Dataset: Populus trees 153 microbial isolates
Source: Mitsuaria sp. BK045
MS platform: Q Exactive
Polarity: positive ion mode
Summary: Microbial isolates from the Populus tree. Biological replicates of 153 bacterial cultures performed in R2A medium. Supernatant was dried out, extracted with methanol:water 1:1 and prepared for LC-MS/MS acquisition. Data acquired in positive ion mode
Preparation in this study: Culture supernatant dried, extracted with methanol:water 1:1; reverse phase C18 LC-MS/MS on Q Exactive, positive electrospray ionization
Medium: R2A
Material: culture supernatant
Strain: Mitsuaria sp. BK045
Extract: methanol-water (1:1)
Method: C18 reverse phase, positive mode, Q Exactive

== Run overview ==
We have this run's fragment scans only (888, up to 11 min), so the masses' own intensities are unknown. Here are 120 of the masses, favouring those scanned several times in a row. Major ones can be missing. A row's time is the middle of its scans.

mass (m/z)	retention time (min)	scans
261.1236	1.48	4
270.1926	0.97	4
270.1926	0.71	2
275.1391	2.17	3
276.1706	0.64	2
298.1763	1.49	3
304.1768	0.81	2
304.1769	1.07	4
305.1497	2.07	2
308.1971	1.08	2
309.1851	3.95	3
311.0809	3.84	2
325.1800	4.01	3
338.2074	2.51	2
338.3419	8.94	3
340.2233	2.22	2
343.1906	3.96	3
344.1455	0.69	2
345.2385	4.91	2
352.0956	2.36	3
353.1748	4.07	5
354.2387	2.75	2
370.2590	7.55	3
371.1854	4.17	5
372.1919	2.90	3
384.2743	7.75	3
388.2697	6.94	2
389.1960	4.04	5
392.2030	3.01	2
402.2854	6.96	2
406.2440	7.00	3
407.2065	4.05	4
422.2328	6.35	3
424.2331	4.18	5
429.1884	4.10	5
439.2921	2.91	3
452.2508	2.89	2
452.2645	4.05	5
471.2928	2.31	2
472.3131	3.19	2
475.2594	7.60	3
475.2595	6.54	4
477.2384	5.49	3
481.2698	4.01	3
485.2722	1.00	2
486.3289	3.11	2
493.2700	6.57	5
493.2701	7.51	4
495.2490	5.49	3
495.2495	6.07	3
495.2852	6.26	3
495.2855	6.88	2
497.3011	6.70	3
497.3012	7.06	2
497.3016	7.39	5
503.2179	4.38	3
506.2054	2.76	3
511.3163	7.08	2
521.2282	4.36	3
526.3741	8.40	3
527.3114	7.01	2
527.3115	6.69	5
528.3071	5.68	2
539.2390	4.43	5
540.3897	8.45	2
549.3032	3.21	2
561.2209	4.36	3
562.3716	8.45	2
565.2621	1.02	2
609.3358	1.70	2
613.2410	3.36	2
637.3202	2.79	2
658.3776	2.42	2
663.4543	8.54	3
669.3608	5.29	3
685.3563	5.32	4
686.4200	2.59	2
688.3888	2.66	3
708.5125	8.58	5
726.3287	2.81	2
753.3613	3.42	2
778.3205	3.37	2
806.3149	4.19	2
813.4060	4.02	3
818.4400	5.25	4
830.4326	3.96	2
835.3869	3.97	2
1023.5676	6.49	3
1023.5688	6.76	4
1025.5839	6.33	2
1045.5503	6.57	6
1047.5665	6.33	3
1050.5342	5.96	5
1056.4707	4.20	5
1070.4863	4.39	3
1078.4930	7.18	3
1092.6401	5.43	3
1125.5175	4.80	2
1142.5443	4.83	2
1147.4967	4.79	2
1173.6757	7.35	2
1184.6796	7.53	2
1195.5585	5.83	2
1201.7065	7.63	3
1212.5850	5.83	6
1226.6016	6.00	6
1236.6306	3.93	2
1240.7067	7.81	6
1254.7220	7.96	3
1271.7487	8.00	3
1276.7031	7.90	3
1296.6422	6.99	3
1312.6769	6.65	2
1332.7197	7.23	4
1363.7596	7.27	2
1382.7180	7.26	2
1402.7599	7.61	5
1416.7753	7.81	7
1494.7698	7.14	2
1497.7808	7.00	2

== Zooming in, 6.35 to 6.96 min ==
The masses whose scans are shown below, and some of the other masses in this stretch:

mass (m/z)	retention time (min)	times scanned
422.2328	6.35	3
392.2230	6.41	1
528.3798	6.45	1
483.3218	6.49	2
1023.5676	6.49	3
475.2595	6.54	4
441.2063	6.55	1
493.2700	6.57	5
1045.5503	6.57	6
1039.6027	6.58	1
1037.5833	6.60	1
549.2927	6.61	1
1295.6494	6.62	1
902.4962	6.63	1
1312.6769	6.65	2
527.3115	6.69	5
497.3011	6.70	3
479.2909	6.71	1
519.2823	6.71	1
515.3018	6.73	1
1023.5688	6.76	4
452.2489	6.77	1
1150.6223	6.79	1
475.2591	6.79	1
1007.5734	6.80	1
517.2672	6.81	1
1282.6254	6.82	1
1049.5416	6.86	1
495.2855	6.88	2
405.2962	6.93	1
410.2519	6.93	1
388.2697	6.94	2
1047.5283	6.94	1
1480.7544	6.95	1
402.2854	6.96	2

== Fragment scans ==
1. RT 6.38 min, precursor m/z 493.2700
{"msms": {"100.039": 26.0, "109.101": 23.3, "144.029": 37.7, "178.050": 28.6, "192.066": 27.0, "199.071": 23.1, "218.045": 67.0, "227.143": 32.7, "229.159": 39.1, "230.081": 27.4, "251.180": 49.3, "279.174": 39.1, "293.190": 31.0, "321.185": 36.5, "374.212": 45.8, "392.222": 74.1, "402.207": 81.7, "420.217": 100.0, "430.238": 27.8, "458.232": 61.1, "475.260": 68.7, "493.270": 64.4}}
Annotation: The ion is C29H37N2O5+.
Peaks: 100.039 C4H6NO2+; 109.101 C8H13+; 144.029 C5H6NO4+; 178.050 C9H8NO3+; 192.066 C10H10NO3+; 199.071 C8H11N2O4+; 218.045 C11H8NO4+; 227.143 C16H19O+; 229.159 C16H21O+; 230.081 C13H12NO3+; 251.180 C19H23+; 279.174 C20H23O+; 293.190 C21H25O+; 321.185 C22H25O2+; 374.212 C25H28NO2+; 392.222 C25H30NO3+; 402.207 C26H28NO3+ loss of C3H9NO2; 420.217 C26H30NO4+ loss of C3H7NO; 430.238 C28H32NO3+ loss of CH5NO2; 458.232 C29H32NO4+ loss of H2O + NH3; 475.260 C29H35N2O4+ loss of H2O; 493.270 precursor

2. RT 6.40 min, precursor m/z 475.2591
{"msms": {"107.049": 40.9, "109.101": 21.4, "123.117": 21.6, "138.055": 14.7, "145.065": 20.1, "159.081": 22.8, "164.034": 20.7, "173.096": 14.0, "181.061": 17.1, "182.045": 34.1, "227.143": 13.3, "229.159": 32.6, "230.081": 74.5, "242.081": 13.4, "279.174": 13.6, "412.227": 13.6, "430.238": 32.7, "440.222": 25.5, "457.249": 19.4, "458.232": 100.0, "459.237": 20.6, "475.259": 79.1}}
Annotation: The ion is C29H35N2O4+.
Peaks: 107.049 C7H7O+; 109.101 C8H13+; 123.117 C9H15+; 138.055 C7H8NO2+; 145.065 C10H9O+; 159.081 C11H11O+; 164.034 C8H6NO3+; 173.096 C12H13O+; 181.061 C8H9N2O3+; 182.045 C8H8NO4+; 227.143 C16H19O+; 229.159 C16H21O+; 230.081 C13H12NO3+; 242.081 C14H12NO3+; 279.174 C20H23O+; 412.227 C28H30NO2+ loss of CH5NO2; 430.238 C28H32NO3+ loss of CH3NO; 440.222 C29H30NO3+ loss of H2O + NH3; 457.249 C29H33N2O3+ loss of H2O; 458.232 C29H32NO4+ loss of NH3; 475.259 precursor

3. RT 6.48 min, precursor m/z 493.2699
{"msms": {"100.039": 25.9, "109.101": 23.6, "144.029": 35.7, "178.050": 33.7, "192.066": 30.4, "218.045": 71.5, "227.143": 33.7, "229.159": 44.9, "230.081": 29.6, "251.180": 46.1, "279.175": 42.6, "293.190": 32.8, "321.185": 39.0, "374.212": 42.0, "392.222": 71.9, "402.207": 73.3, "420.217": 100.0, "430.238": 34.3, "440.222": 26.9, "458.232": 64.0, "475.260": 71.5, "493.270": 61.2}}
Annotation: The ion is C29H37N2O5+.
Peaks: 100.039 C4H6NO2+; 109.101 C8H13+; 144.029 C5H6NO4+; 178.050 C9H8NO3+; 192.066 C10H10NO3+; 218.045 C11H8NO4+; 227.143 C16H19O+; 229.159 C16H21O+; 230.081 C13H12NO3+; 251.180 C19H23+; 279.175 C20H23O+; 293.190 C21H25O+; 321.185 C22H25O2+; 374.212 C25H28NO2+; 392.222 C25H30NO3+; 402.207 C26H28NO3+ loss of C3H9NO2; 420.217 C26H30NO4+ loss of C3H7NO; 430.238 C28H32NO3+ loss of CH5NO2; 440.222 C29H30NO3+ loss of 2 H2O + NH3; 458.232 C29H32NO4+ loss of H2O + NH3; 475.260 C29H35N2O4+ loss of H2O; 493.270 precursor

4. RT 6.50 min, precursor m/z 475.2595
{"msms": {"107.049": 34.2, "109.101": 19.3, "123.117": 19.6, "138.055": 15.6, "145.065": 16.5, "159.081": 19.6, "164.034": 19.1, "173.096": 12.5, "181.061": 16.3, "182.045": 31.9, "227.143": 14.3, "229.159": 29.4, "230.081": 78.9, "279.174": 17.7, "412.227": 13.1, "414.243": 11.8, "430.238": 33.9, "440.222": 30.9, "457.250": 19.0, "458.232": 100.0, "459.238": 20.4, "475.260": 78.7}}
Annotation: The ion is C29H35N2O4+.
Peaks: 107.049 C7H7O+; 109.101 C8H13+; 123.117 C9H15+; 138.055 C7H8NO2+; 145.065 C10H9O+; 159.081 C11H11O+; 164.034 C8H6NO3+; 173.096 C12H13O+; 181.061 C8H9N2O3+; 182.045 C8H8NO4+; 227.143 C16H19O+; 229.159 C16H21O+; 230.081 C13H12NO3+; 279.174 C20H23O+; 412.227 C28H30NO2+ loss of CH5NO2; 414.243 C28H32NO2+ loss of CH3NO2; 430.238 C28H32NO3+ loss of CH3NO; 440.222 C29H30NO3+ loss of H2O + NH3; 457.250 C29H33N2O3+ loss of H2O; 458.232 C29H32NO4+ loss of NH3; 475.260 precursor

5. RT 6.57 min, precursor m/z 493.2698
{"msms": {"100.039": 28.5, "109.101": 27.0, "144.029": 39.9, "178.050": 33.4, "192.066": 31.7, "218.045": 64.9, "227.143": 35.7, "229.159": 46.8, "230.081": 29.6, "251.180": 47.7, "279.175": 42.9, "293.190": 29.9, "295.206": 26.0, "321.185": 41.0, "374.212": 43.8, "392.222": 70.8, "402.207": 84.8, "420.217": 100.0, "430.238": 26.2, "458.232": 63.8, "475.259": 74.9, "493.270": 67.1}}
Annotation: The ion is C29H37N2O5+.
Peaks: 100.039 C4H6NO2+; 109.101 C8H13+; 144.029 C5H6NO4+; 178.050 C9H8NO3+; 192.066 C10H10NO3+; 218.045 C11H8NO4+; 227.143 C16H19O+; 229.159 C16H21O+; 230.081 C13H12NO3+; 251.180 C19H23+; 279.175 C20H23O+; 293.190 C21H25O+; 295.206 C21H27O+; 321.185 C22H25O2+; 374.212 C25H28NO2+; 392.222 C25H30NO3+; 402.207 C26H28NO3+ loss of C3H9NO2; 420.217 C26H30NO4+ loss of C3H7NO; 430.238 C28H32NO3+ loss of CH5NO2; 458.232 C29H32NO4+ loss of H2O + NH3; 475.259 C29H35N2O4+ loss of H2O; 493.270 precursor

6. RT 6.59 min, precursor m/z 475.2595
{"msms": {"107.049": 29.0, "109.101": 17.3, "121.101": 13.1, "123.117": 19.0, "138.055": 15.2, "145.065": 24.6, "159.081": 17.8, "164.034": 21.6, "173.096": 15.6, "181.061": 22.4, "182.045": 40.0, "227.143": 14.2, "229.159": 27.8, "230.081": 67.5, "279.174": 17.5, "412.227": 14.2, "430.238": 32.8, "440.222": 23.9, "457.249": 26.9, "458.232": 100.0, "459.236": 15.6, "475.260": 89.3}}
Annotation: The ion is C29H35N2O4+.
Peaks: 107.049 C7H7O+; 109.101 C8H13+; 121.101 C9H13+; 123.117 C9H15+; 138.055 C7H8NO2+; 145.065 C10H9O+; 159.081 C11H11O+; 164.034 C8H6NO3+; 173.096 C12H13O+; 181.061 C8H9N2O3+; 182.045 C8H8NO4+; 227.143 C16H19O+; 229.159 C16H21O+; 230.081 C13H12NO3+; 279.174 C20H23O+; 412.227 C28H30NO2+ loss of CH5NO2; 430.238 C28H32NO3+ loss of CH3NO; 440.222 C29H30NO3+ loss of H2O + NH3; 457.249 C29H33N2O3+ loss of H2O; 458.232 C29H32NO4+ loss of NH3; 475.260 precursor

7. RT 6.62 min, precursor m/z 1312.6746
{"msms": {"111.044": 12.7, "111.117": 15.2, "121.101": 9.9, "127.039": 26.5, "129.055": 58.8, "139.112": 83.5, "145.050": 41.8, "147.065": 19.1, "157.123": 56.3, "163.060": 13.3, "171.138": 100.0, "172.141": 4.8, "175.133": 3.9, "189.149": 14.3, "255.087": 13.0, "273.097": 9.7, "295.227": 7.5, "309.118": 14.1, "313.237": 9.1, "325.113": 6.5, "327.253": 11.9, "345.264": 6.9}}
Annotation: By mass alone: 171.138 C10H19O2+, 163.060 C6H11O5+, 157.123 C9H17O2+, 147.065 C6H11O4+, 145.050 C6H9O4+, 139.112 C9H15O+, 129.055 C6H9O3+, 127.039 C6H7O3+, 121.101 C9H13+, 111.117 C8H15+, 111.044 C6H7O2+.

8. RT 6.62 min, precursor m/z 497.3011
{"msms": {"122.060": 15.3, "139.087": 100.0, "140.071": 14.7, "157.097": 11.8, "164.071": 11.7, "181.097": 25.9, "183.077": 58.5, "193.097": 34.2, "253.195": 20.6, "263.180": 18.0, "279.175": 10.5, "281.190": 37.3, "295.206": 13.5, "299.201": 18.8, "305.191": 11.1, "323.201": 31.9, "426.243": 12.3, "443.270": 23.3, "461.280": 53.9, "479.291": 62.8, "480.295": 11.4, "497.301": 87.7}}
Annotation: Ion C29H41N2O5+, likely [M+H]+ of C29H40N2O5; structure open.
Peaks: 122.060 C7H8NO+; 139.087 C7H11N2O+; 140.071 C7H10NO2+; 157.097 C7H13N2O2+; 164.071 C9H10NO2+; 181.097 C9H13N2O2+; 183.077 C8H11N2O3+; 193.097 C10H13N2O2+; 253.195 C19H25+; 263.180 C20H23+; 279.175 C20H23O+; 281.190 C20H25O+; 295.206 C21H27O+; 299.201 C20H27O2+; 305.191 C22H25O+; 323.201 C22H27O2+; 426.243 C29H32NO2+; 443.270 C29H35N2O2+ loss of 3 H2O; 461.280 C29H37N2O3+ loss of 2 H2O; 479.291 C29H39N2O4+ loss of H2O; 497.301 precursor

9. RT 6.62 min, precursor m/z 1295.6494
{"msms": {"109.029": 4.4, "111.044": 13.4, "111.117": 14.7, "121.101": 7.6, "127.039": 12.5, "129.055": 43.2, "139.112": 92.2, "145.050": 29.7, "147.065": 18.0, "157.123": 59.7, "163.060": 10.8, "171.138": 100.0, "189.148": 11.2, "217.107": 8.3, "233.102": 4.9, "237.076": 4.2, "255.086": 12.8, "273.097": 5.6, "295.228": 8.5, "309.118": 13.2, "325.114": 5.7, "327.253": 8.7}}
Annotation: By mass alone: 171.138 C10H19O2+, 163.060 C6H11O5+, 157.123 C9H17O2+, 147.065 C6H11O4+, 145.050 C6H9O4+, 139.112 C9H15O+, 129.055 C6H9O3+, 127.039 C6H7O3+, 121.101 C9H13+, 111.117 C8H15+, 111.044 C6H7O2+.

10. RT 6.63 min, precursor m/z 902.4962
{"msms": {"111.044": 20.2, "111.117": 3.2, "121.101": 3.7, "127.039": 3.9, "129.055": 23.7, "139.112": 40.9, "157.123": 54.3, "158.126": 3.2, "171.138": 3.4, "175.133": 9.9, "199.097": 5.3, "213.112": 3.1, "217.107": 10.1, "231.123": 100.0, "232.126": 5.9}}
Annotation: By mass alone: 157.123 C9H17O2+, 139.112 C9H15O+, 129.055 C6H9O3+, 111.044 C6H7O2+.

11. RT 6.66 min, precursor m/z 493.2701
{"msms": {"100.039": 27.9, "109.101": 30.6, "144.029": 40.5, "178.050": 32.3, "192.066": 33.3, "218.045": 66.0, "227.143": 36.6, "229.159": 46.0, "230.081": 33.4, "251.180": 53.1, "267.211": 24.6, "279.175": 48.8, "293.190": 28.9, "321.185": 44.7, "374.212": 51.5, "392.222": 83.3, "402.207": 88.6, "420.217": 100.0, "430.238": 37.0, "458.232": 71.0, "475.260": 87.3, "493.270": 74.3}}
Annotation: The ion is C29H37N2O5+.
Peaks: 100.039 C4H6NO2+; 109.101 C8H13+; 144.029 C5H6NO4+; 178.050 C9H8NO3+; 192.066 C10H10NO3+; 218.045 C11H8NO4+; 227.143 C16H19O+; 229.159 C16H21O+; 230.081 C13H12NO3+; 251.180 C19H23+; 267.211 C20H27+; 279.175 C20H23O+; 293.190 C21H25O+; 321.185 C22H25O2+; 374.212 C25H28NO2+; 392.222 C25H30NO3+; 402.207 C26H28NO3+ loss of C3H9NO2; 420.217 C26H30NO4+ loss of C3H7NO; 430.238 C28H32NO3+ loss of CH5NO2; 458.232 C29H32NO4+ loss of H2O + NH3; 475.260 C29H35N2O4+ loss of H2O; 493.270 precursor

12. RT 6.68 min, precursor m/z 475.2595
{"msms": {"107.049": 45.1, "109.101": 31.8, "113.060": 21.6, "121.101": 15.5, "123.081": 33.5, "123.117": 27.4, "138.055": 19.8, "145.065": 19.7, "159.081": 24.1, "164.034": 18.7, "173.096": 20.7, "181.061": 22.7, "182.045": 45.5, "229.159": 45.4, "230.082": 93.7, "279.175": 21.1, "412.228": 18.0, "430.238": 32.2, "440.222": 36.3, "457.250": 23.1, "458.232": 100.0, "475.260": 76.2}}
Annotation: The ion is C29H35N2O4+.
Peaks: 107.049 C7H7O+; 109.101 C8H13+; 113.060 C6H9O2+; 121.101 C9H13+; 123.081 C8H11O+; 123.117 C9H15+; 138.055 C7H8NO2+; 145.065 C10H9O+; 159.081 C11H11O+; 164.034 C8H6NO3+; 173.096 C12H13O+; 181.061 C8H9N2O3+; 182.045 C8H8NO4+; 229.159 C16H21O+; 230.082 C13H12NO3+; 279.175 C20H23O+; 412.228 C28H30NO2+ loss of CH5NO2; 430.238 C28H32NO3+ loss of CH3NO; 440.222 C29H30NO3+ loss of H2O + NH3; 457.250 C29H33N2O3+ loss of H2O; 458.232 C29H32NO4+ loss of NH3; 475.260 precursor

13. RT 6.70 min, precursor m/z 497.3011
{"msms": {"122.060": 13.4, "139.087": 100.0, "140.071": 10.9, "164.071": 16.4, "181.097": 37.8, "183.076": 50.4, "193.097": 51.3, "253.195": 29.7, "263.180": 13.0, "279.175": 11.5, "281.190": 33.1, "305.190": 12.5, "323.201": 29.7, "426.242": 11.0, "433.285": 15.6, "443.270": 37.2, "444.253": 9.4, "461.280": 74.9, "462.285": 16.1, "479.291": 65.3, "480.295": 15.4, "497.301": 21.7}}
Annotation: Ion C29H41N2O5+, likely [M+H]+ of C29H40N2O5; structure open.
Peaks: 122.060 C7H8NO+; 139.087 C7H11N2O+; 140.071 C7H10NO2+; 164.071 C9H10NO2+; 181.097 C9H13N2O2+; 183.076 C8H11N2O3+; 193.097 C10H13N2O2+; 253.195 C19H25+; 263.180 C20H23+; 279.175 C20H23O+; 281.190 C20H25O+; 305.190 C22H25O+; 323.201 C22H27O2+; 426.242 C29H32NO2+; 433.285 C28H37N2O2+ loss of CH2O2 + H2O; 443.270 C29H35N2O2+ loss of 3 H2O; 444.253 C29H34NO3+ loss of 2 H2O + NH3; 461.280 C29H37N2O3+ loss of 2 H2O; 479.291 C29H39N2O4+ loss of H2O; 497.301 precursor

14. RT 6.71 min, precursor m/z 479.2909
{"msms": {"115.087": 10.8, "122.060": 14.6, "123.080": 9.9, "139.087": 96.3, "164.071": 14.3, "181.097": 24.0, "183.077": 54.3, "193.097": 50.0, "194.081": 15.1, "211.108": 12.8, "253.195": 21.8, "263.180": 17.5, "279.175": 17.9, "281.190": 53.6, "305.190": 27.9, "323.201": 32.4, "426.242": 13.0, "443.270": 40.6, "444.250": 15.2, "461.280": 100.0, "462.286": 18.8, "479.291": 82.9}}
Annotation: Appears at about the same time as scan 8, and the two masses fit one molecule, C29H40N2O5, as [M+H]+ there and [M+H-H2O]+ here. So this ion is probably C29H39N2O4+.
Peaks: 115.087 C5H11N2O+; 122.060 C7H8NO+; 123.080 C8H11O+; 139.087 C7H11N2O+; 164.071 C9H10NO2+; 181.097 C9H13N2O2+; 183.077 C8H11N2O3+; 193.097 C10H13N2O2+; 194.081 C10H12NO3+; 211.108 C10H15N2O3+; 253.195 C19H25+; 263.180 C20H23+; 279.175 C20H23O+; 281.190 C20H25O+; 305.190 C22H25O+; 323.201 C22H27O2+; 426.242 C29H32NO2+ loss of 2 H2O + NH3; 443.270 C29H35N2O2+ loss of 2 H2O; 461.280 C29H37N2O3+ loss of H2O; 479.291 precursor

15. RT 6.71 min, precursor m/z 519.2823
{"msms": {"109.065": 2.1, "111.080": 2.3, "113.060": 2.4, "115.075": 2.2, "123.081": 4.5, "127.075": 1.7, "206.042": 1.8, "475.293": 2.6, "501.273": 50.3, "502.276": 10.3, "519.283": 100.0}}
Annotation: Appears at about the same time as scan 8, and the two masses fit one molecule, C29H40N2O5, as [M+H]+ there and [M+Na]+ here. The ion is then C29H40N2NaO5+.
Peaks: 109.065 C7H9O+; 111.080 C7H11O+; 113.060 C6H9O2+; 115.075 C6H11O2+; 123.081 C8H11O+; 475.293 C28H40N2NaO3+ loss of CO2; 501.273 C29H38N2NaO4+ loss of H2O; 519.283 precursor

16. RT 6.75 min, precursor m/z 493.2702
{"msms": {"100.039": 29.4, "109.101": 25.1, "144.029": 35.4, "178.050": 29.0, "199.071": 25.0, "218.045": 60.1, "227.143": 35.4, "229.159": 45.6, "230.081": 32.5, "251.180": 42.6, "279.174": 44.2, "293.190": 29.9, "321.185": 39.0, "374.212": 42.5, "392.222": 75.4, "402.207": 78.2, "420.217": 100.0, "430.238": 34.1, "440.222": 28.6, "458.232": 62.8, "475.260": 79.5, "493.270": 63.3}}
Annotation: The ion is C29H37N2O5+.
Peaks: 100.039 C4H6NO2+; 109.101 C8H13+; 144.029 C5H6NO4+; 178.050 C9H8NO3+; 199.071 C8H11N2O4+; 218.045 C11H8NO4+; 227.143 C16H19O+; 229.159 C16H21O+; 230.081 C13H12NO3+; 251.180 C19H23+; 279.174 C20H23O+; 293.190 C21H25O+; 321.185 C22H25O2+; 374.212 C25H28NO2+; 392.222 C25H30NO3+; 402.207 C26H28NO3+ loss of C3H9NO2; 420.217 C26H30NO4+ loss of C3H7NO; 430.238 C28H32NO3+ loss of CH5NO2; 440.222 C29H30NO3+ loss of 2 H2O + NH3; 458.232 C29H32NO4+ loss of H2O + NH3; 475.260 C29H35N2O4+ loss of H2O; 493.270 precursor

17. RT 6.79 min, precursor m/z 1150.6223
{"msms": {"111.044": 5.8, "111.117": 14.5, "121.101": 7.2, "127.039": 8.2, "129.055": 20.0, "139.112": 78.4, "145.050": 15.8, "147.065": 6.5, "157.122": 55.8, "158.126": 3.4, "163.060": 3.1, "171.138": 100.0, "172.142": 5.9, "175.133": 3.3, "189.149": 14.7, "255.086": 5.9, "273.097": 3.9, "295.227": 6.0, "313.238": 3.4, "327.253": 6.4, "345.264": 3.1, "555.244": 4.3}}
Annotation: By mass alone: 171.138 C10H19O2+, 157.122 C9H17O2+, 147.065 C6H11O4+, 145.050 C6H9O4+, 139.112 C9H15O+, 129.055 C6H9O3+, 127.039 C6H7O3+, 121.101 C9H13+, 111.117 C8H15+, 111.044 C6H7O2+.

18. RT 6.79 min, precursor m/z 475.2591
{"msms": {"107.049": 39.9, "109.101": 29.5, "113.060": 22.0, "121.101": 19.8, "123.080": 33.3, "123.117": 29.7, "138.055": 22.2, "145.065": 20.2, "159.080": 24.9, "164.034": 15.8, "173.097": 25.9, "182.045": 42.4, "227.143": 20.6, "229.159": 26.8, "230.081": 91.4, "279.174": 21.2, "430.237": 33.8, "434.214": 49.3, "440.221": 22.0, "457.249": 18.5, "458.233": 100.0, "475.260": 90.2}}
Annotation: The ion is C29H35N2O4+.
Peaks: 107.049 C7H7O+; 109.101 C8H13+; 113.060 C6H9O2+; 121.101 C9H13+; 123.080 C8H11O+; 123.117 C9H15+; 138.055 C7H8NO2+; 145.065 C10H9O+; 159.080 C11H11O+; 164.034 C8H6NO3+; 173.097 C12H13O+; 182.045 C8H8NO4+; 227.143 C16H19O+; 229.159 C16H21O+; 230.081 C13H12NO3+; 279.174 C20H23O+; 430.237 C28H32NO3+ loss of CH3NO; 440.221 C29H30NO3+ loss of H2O + NH3; 457.249 C29H33N2O3+ loss of H2O; 458.233 C29H32NO4+ loss of NH3; 475.260 precursor

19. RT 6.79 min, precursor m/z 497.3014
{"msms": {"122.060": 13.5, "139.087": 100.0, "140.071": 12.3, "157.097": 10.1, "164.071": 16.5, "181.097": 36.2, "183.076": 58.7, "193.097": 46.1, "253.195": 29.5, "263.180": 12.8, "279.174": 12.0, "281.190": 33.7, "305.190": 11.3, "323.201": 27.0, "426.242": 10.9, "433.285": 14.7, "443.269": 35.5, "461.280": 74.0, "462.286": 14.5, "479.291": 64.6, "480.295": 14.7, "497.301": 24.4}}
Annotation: Level 3: related to the [M+H]+ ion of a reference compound, CCC1C(C)CC2C3CC4=CCC(=O)c5c(O)[nH]c(c5O)CCCNC(=O)C=CCC4C3C3OC3C12, with +H2 (+2.0157 Da). Formula C29H40N2O5, [M+H]+. The scaffold is a hypothesis.
Peaks: 122.060 C7H8NO+; 139.087 C7H11N2O+; 140.071 C7H10NO2+; 157.097 C7H13N2O2+; 164.071 C9H10NO2+; 181.097 C9H13N2O2+; 183.076 C8H11N2O3+; 193.097 C10H13N2O2+; 253.195 C19H25+; 263.180 C20H23+; 279.174 C20H23O+; 281.190 C20H25O+; 305.190 C22H25O+; 323.201 C22H27O2+; 433.285 C28H37N2O2+ loss of CH2O2 + H2O; 443.269 C29H35N2O2+ loss of 3 H2O; 461.280 C29H37N2O3+ loss of 2 H2O; 479.291 C29H39N2O4+ loss of H2O; 497.301 precursor

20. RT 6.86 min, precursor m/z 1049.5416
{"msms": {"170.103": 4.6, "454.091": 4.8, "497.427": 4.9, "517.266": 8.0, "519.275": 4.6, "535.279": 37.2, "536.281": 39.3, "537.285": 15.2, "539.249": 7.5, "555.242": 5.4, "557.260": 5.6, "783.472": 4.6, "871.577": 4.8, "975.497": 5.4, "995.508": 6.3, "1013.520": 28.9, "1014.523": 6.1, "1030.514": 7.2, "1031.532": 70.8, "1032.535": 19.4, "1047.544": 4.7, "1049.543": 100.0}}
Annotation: Neutral losses: H2O to 1031.532, 2 H2O to 1013.520.

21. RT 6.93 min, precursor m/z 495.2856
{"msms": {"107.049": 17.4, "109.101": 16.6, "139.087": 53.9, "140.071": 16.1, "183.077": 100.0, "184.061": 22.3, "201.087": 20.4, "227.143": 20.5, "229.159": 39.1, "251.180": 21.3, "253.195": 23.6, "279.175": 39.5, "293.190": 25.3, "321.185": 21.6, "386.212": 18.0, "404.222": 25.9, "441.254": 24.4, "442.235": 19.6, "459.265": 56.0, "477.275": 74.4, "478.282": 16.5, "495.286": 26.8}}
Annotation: The ion is C29H39N2O5+.
Peaks: 107.049 C7H7O+; 109.101 C8H13+; 139.087 C7H11N2O+; 140.071 C7H10NO2+; 183.077 C8H11N2O3+; 184.061 C8H10NO4+; 201.087 C8H13N2O4+; 227.143 C16H19O+; 229.159 C16H21O+; 251.180 C19H23+; 253.195 C19H25+; 279.175 C20H23O+; 293.190 C21H25O+; 321.185 C22H25O2+; 386.212 C26H28NO2+; 404.222 C26H30NO3+ loss of C3H9NO2; 441.254 C29H33N2O2+ loss of 3 H2O; 459.265 C29H35N2O3+ loss of 2 H2O; 477.275 C29H37N2O4+ loss of H2O; 478.282 C29H38N2O4+•; 495.286 precursor

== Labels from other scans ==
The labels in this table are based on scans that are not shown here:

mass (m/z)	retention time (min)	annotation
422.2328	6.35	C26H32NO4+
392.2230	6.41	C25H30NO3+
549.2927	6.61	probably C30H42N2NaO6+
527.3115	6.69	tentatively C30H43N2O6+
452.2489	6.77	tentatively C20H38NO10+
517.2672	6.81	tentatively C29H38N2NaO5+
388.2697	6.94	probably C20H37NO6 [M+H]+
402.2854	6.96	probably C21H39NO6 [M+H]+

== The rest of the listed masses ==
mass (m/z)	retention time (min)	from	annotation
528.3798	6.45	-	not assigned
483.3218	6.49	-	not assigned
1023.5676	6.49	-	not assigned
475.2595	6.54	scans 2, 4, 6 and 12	C29H35N2O4+
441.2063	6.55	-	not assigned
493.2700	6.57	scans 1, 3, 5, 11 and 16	C29H37N2O5+
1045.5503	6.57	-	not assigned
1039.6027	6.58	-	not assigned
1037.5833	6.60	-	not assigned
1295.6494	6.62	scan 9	not assigned
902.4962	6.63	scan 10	not assigned
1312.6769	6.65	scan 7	not assigned
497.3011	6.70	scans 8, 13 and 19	probably C29H40N2O5 [M+H]+
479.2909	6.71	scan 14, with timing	probably [M+H-H2O]+ of the molecule that gives 497.3011 (C29H40N2O5)
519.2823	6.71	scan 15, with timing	probably [M+Na]+ of the molecule that gives 497.3011 (C29H40N2O5)
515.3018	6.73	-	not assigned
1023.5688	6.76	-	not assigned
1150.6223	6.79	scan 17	not assigned
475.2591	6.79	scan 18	C29H35N2O4+
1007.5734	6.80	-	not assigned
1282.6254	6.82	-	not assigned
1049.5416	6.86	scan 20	not assigned
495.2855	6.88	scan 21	C29H39N2O5+
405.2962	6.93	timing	probably [M+NH4]+ of the molecule that gives 388.2697 (C20H37NO6)
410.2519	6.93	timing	probably [M+Na]+ of the molecule that gives 388.2697 (C20H37NO6)
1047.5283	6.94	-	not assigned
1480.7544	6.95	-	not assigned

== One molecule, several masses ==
- At 6.70 min, 3 masses probably come from one molecule, C29H40N2O5: 497.3011 [M+H]+, 519.2823 [M+Na]+ and 479.2909 [M+H-H2O]+.
- At 6.94 min, 3 masses probably come from one molecule, C20H37NO6: 388.2697 [M+H]+, 410.2519 [M+Na]+ and 405.2962 [M+NH4]+.